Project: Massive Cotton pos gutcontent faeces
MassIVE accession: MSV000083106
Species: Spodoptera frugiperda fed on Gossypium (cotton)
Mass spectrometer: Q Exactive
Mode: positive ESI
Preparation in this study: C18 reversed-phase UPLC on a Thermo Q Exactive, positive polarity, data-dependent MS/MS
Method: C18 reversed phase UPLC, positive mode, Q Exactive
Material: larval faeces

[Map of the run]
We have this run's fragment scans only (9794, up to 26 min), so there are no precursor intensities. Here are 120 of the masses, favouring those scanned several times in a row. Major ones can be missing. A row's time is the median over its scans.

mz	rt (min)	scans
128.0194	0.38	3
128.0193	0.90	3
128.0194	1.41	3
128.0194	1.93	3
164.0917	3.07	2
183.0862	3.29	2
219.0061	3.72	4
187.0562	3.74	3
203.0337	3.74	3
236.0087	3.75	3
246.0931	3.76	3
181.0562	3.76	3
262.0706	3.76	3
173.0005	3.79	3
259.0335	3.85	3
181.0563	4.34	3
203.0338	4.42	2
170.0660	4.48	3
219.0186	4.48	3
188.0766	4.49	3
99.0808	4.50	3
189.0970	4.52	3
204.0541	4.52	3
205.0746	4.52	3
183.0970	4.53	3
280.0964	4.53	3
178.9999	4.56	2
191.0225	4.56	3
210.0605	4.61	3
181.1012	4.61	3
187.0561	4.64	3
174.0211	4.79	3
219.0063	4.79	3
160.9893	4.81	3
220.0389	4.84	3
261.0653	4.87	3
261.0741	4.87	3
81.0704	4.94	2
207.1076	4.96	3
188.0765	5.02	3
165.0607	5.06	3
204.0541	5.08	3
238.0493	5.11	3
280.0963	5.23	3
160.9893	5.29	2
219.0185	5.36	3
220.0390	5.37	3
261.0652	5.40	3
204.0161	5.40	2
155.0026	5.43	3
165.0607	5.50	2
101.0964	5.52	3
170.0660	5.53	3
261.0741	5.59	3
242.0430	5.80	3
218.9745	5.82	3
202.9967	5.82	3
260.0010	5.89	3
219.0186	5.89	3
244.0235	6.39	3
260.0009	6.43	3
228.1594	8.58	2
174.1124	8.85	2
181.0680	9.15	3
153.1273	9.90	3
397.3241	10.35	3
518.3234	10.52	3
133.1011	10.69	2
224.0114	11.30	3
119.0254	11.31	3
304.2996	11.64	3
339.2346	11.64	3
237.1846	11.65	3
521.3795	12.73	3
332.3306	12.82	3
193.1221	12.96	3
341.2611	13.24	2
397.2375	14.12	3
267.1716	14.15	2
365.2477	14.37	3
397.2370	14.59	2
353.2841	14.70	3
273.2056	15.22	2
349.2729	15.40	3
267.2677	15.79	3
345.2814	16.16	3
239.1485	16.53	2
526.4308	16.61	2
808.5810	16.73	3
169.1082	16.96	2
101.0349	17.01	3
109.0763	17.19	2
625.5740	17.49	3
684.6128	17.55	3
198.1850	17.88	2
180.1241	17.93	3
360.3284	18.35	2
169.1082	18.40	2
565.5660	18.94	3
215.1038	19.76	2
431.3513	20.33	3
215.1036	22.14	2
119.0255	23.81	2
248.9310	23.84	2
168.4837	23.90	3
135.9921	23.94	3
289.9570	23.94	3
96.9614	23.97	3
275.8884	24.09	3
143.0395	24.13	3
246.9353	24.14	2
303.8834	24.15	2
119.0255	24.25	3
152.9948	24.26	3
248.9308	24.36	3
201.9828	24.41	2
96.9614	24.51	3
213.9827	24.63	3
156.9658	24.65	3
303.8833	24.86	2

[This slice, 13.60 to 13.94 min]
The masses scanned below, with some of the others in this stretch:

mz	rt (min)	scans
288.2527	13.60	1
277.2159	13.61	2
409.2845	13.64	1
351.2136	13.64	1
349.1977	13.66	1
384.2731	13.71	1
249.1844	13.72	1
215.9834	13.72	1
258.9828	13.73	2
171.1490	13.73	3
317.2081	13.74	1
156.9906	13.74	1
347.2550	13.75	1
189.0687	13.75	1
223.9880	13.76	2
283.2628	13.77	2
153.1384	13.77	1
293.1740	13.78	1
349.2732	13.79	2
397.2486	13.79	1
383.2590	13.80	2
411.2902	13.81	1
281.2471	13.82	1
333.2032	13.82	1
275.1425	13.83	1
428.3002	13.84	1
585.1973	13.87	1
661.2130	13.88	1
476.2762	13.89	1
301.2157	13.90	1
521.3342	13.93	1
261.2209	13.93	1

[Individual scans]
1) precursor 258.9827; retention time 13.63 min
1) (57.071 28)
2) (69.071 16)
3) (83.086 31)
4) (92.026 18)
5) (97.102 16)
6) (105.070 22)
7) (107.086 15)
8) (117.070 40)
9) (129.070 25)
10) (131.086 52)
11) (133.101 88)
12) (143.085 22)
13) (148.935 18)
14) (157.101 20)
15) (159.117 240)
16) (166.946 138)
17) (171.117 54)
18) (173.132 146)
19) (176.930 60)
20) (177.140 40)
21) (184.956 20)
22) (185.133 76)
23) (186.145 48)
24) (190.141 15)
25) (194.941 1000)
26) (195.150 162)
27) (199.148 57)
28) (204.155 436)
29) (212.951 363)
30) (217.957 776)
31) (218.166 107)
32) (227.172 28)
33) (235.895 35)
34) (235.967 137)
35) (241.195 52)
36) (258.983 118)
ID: Reads as inorganic or metal-containing ion. Confidence 0.80.

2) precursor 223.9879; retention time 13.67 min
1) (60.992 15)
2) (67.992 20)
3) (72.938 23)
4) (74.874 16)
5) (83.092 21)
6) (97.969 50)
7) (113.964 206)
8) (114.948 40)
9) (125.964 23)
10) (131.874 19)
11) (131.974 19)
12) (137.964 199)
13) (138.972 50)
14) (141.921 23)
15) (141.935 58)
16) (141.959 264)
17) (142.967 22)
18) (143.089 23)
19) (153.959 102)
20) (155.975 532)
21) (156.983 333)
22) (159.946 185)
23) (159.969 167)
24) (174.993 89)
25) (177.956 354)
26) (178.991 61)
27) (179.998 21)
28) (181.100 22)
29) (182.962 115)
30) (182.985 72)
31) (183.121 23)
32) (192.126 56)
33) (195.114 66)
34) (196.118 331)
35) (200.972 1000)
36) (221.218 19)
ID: Reads as inorganic or metal-containing ion. Confidence 0.80.

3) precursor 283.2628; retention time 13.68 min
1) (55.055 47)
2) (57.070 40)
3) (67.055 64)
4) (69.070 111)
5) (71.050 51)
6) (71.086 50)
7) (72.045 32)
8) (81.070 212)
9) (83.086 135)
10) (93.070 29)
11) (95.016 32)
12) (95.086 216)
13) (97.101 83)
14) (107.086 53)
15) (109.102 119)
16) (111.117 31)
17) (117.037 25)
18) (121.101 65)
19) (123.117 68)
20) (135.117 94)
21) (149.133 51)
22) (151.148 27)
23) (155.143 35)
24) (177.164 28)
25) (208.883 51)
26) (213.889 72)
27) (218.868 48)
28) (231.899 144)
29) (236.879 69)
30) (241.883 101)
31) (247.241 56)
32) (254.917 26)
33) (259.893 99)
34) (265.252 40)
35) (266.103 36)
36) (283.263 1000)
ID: Ion C18H35O2+, likely [M+H]+ of C18H34O2; structure open. Confidence 0.71.
Peaks:
  283.263 = precursor
  155.143 = C10H19O+
  151.148 = C11H19+
  149.133 = C11H17+
  135.117 = C10H15+
  123.117 = C9H15+
  121.101 = C9H13+
  111.117 = C8H15+
  109.102 = C8H13+
  107.086 = C8H11+
  97.101 = C7H13+
  95.086 = C7H11+
  93.070 = C7H9+
  83.086 = C6H11+
  81.070 = C6H9+
  71.086 = C5H11+
  71.050 = C4H7O+
  69.070 = C5H9+
  67.055 = C5H7+
  57.070 = C4H9+
  55.055 = C4H7+

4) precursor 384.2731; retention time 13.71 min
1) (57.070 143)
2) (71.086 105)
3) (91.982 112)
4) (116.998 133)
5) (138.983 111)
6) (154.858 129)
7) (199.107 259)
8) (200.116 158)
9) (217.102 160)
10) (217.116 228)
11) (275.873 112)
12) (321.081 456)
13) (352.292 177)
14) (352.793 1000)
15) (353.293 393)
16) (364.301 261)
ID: Low-mass fragments fit 71.086 C5H11+, 57.070 C4H9+. No formula scored well. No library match.

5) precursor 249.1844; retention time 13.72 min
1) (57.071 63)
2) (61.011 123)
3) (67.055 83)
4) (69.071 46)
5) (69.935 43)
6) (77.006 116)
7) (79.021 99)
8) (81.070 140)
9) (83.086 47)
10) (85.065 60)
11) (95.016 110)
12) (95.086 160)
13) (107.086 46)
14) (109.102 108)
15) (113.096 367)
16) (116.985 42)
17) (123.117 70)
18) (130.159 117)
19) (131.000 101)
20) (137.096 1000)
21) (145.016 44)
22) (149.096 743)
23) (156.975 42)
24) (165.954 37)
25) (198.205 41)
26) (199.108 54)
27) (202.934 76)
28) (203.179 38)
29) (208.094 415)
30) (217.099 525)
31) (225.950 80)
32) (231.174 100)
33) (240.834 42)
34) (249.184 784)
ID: Precursor loses H2O to 231.174. Low-mass fragments fit 130.159 C8H20N+, 123.117 C9H15+, 113.096 C7H13O+, 109.102 C8H13+, 95.086 C7H11+, 85.065 C5H9O+, 81.070 C6H9+, 67.055 C5H7+, 57.071 C4H9+. No formula scored well. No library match.

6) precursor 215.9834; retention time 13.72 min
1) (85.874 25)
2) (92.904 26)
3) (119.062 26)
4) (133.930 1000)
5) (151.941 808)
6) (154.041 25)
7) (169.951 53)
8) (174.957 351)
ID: Reads as inorganic or metal-containing ion. Confidence 0.80.

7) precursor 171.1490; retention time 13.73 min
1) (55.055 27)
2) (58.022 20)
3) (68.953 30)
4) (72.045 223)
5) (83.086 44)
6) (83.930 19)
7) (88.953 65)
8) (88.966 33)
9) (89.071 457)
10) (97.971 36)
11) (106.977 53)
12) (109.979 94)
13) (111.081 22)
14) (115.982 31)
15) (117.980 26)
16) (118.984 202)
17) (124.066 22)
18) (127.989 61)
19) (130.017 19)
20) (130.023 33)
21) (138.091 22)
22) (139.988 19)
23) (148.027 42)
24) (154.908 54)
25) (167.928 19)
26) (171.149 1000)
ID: [M+H]+ of C9H18N2O, probably 3-Cyclohexyl-1,1-dimethylurea, CN(C)C(=O)NC1CCCCC1. Confidence 0.71.
Peaks:
  171.149 = precursor
  111.081 = C7H11O+
  89.071 = C3H9N2O+
  83.086 = C6H11+
  72.045 = C3H6NO+
  55.055 = C4H7+
Structure candidates for C9H18N2O [M+H]+, most likely first:
  3-Cyclohexyl-1,1-dimethylurea, CN(C)C(=O)NC1CCCCC1 (71%)
  other (29%)

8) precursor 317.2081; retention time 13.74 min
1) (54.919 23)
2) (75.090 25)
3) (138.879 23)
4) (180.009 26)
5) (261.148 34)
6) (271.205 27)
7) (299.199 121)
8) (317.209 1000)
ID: Tentative composition C18H30NaO3+. Confidence 0.88.
Peaks:
  317.209 = precursor
  299.199 = C18H28NaO2+
  271.205 = C17H28NaO+

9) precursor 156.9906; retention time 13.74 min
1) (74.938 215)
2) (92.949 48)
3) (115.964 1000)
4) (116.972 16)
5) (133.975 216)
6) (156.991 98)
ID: Reads as inorganic or metal-containing ion. Confidence 0.80.

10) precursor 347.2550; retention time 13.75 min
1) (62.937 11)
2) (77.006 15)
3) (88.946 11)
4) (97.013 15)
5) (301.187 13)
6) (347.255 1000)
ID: Tentative composition C20H36NaO3+. Another ion of the same compound would help confirm this.

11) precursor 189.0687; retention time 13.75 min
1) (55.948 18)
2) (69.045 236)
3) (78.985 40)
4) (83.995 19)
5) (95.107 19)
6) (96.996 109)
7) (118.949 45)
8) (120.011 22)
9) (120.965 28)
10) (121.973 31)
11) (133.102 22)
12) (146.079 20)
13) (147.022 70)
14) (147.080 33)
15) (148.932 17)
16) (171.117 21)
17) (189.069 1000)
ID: Precursor loses C3H6 to 147.022. Low-mass fragments fit 69.045 C3H5N2+. No formula scored well. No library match.

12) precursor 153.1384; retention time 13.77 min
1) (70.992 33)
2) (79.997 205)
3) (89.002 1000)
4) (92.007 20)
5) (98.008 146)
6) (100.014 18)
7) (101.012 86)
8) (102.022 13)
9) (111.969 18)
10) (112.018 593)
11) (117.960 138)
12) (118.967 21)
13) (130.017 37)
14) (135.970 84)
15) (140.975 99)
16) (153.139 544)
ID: Ion formula C9H17N2+; adduct and structure open. Another ion of the same compound would help confirm this. Much of the strong signal is not assigned to this ion.

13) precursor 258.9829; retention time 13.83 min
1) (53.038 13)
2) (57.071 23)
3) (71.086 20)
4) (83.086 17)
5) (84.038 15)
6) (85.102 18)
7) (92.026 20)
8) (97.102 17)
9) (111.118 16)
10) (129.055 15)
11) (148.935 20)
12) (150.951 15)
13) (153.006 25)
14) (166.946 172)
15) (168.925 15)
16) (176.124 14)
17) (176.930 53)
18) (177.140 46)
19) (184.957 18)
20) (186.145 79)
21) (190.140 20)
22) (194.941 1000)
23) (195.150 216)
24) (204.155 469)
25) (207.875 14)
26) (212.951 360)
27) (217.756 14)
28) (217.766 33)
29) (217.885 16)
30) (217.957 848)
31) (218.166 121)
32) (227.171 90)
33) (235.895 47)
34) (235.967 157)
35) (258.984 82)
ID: Reads as inorganic or metal-containing ion. Confidence 0.80.

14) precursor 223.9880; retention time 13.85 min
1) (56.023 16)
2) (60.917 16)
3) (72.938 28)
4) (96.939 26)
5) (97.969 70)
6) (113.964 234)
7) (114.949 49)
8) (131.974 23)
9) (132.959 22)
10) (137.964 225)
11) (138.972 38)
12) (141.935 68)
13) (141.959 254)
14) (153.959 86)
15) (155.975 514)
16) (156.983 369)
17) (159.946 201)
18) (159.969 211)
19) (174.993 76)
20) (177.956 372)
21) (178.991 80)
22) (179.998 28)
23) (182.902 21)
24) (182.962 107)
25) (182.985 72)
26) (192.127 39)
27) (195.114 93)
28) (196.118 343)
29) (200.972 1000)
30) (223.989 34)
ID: Reads as inorganic or metal-containing ion. Confidence 0.80.

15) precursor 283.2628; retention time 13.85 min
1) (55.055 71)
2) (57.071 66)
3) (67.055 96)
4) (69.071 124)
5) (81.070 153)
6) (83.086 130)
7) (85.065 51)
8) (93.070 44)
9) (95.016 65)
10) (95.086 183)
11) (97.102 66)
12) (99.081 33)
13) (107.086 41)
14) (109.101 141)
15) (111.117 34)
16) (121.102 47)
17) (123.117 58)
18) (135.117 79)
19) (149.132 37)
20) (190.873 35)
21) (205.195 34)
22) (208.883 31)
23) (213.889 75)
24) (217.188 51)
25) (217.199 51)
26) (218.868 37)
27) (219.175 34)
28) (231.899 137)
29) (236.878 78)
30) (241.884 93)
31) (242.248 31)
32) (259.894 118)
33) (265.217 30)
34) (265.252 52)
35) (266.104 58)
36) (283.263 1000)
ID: Ion C18H35O2+, likely [M+H]+ of C18H34O2; structure open. Confidence 0.70.
Peaks:
  283.263 = precursor
  205.195 = C15H25+
  149.132 = C11H17+
  135.117 = C10H15+
  123.117 = C9H15+
  121.102 = C9H13+
  111.117 = C8H15+
  109.101 = C8H13+
  107.086 = C8H11+
  99.081 = C6H11O+
  97.102 = C7H13+
  95.086 = C7H11+
  93.070 = C7H9+
  85.065 = C5H9O+
  83.086 = C6H11+
  81.070 = C6H9+
  69.071 = C5H9+
  67.055 = C5H7+
  57.071 = C4H9+
  55.055 = C4H7+

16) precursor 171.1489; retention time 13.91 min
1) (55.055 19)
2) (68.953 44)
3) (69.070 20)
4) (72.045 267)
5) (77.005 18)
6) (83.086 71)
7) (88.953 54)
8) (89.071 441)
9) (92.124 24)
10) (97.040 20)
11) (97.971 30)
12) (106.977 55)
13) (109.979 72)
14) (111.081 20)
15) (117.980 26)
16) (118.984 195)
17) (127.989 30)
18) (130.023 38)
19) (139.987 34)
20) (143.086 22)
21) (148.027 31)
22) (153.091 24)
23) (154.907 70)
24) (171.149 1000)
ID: [M+H]+ of C9H18N2O, probably 3-Cyclohexyl-1,1-dimethylurea, CN(C)C(=O)NC1CCCCC1. Confidence 0.70.
Peaks:
  171.149 = precursor
  111.081 = C7H11O+
  89.071 = C3H9N2O+
  83.086 = C6H11+
  72.045 = C3H6NO+
  69.070 = C5H9+
  55.055 = C4H7+
Structure candidates for C9H18N2O [M+H]+, most likely first:
  3-Cyclohexyl-1,1-dimethylurea, CN(C)C(=O)NC1CCCCC1 (70%)
  other (30%)

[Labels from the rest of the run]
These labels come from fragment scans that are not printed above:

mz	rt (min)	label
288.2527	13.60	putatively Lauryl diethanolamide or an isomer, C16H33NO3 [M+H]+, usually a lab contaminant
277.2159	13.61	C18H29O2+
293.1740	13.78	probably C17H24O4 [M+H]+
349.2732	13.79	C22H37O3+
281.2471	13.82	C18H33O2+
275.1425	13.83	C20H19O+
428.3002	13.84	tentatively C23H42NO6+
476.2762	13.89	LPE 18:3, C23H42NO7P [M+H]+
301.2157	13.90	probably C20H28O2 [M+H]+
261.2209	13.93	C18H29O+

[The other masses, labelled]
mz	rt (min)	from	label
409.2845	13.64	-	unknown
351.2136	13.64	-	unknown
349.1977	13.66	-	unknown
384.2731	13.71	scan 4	unknown
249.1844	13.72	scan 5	unknown
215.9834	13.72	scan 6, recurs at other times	probably an inorganic or metal-containing ion (perhaps background, or a peak's tail)
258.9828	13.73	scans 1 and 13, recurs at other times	probably an inorganic or metal-containing ion (perhaps background, or a peak's tail)
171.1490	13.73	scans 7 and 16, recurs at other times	likely 3-Cyclohexyl-1,1-dimethylurea, C9H18N2O [M+H]+ (perhaps background, or a peak's tail)
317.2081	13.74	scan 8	tentatively C18H30NaO3+
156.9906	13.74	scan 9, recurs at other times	probably an inorganic or metal-containing ion (perhaps background, or a peak's tail)
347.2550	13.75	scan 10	tentatively C20H36NaO3+
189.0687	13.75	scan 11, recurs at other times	unknown (perhaps background, or a peak's tail)
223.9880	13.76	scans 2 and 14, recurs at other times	probably an inorganic or metal-containing ion (perhaps background, or a peak's tail)
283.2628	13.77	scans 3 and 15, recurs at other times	probably C18H34O2 [M+H]+ (perhaps background, or a peak's tail)
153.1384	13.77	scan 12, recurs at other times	probably C9H17N2+ (the spectrum may be mixed) (perhaps background, or a peak's tail)
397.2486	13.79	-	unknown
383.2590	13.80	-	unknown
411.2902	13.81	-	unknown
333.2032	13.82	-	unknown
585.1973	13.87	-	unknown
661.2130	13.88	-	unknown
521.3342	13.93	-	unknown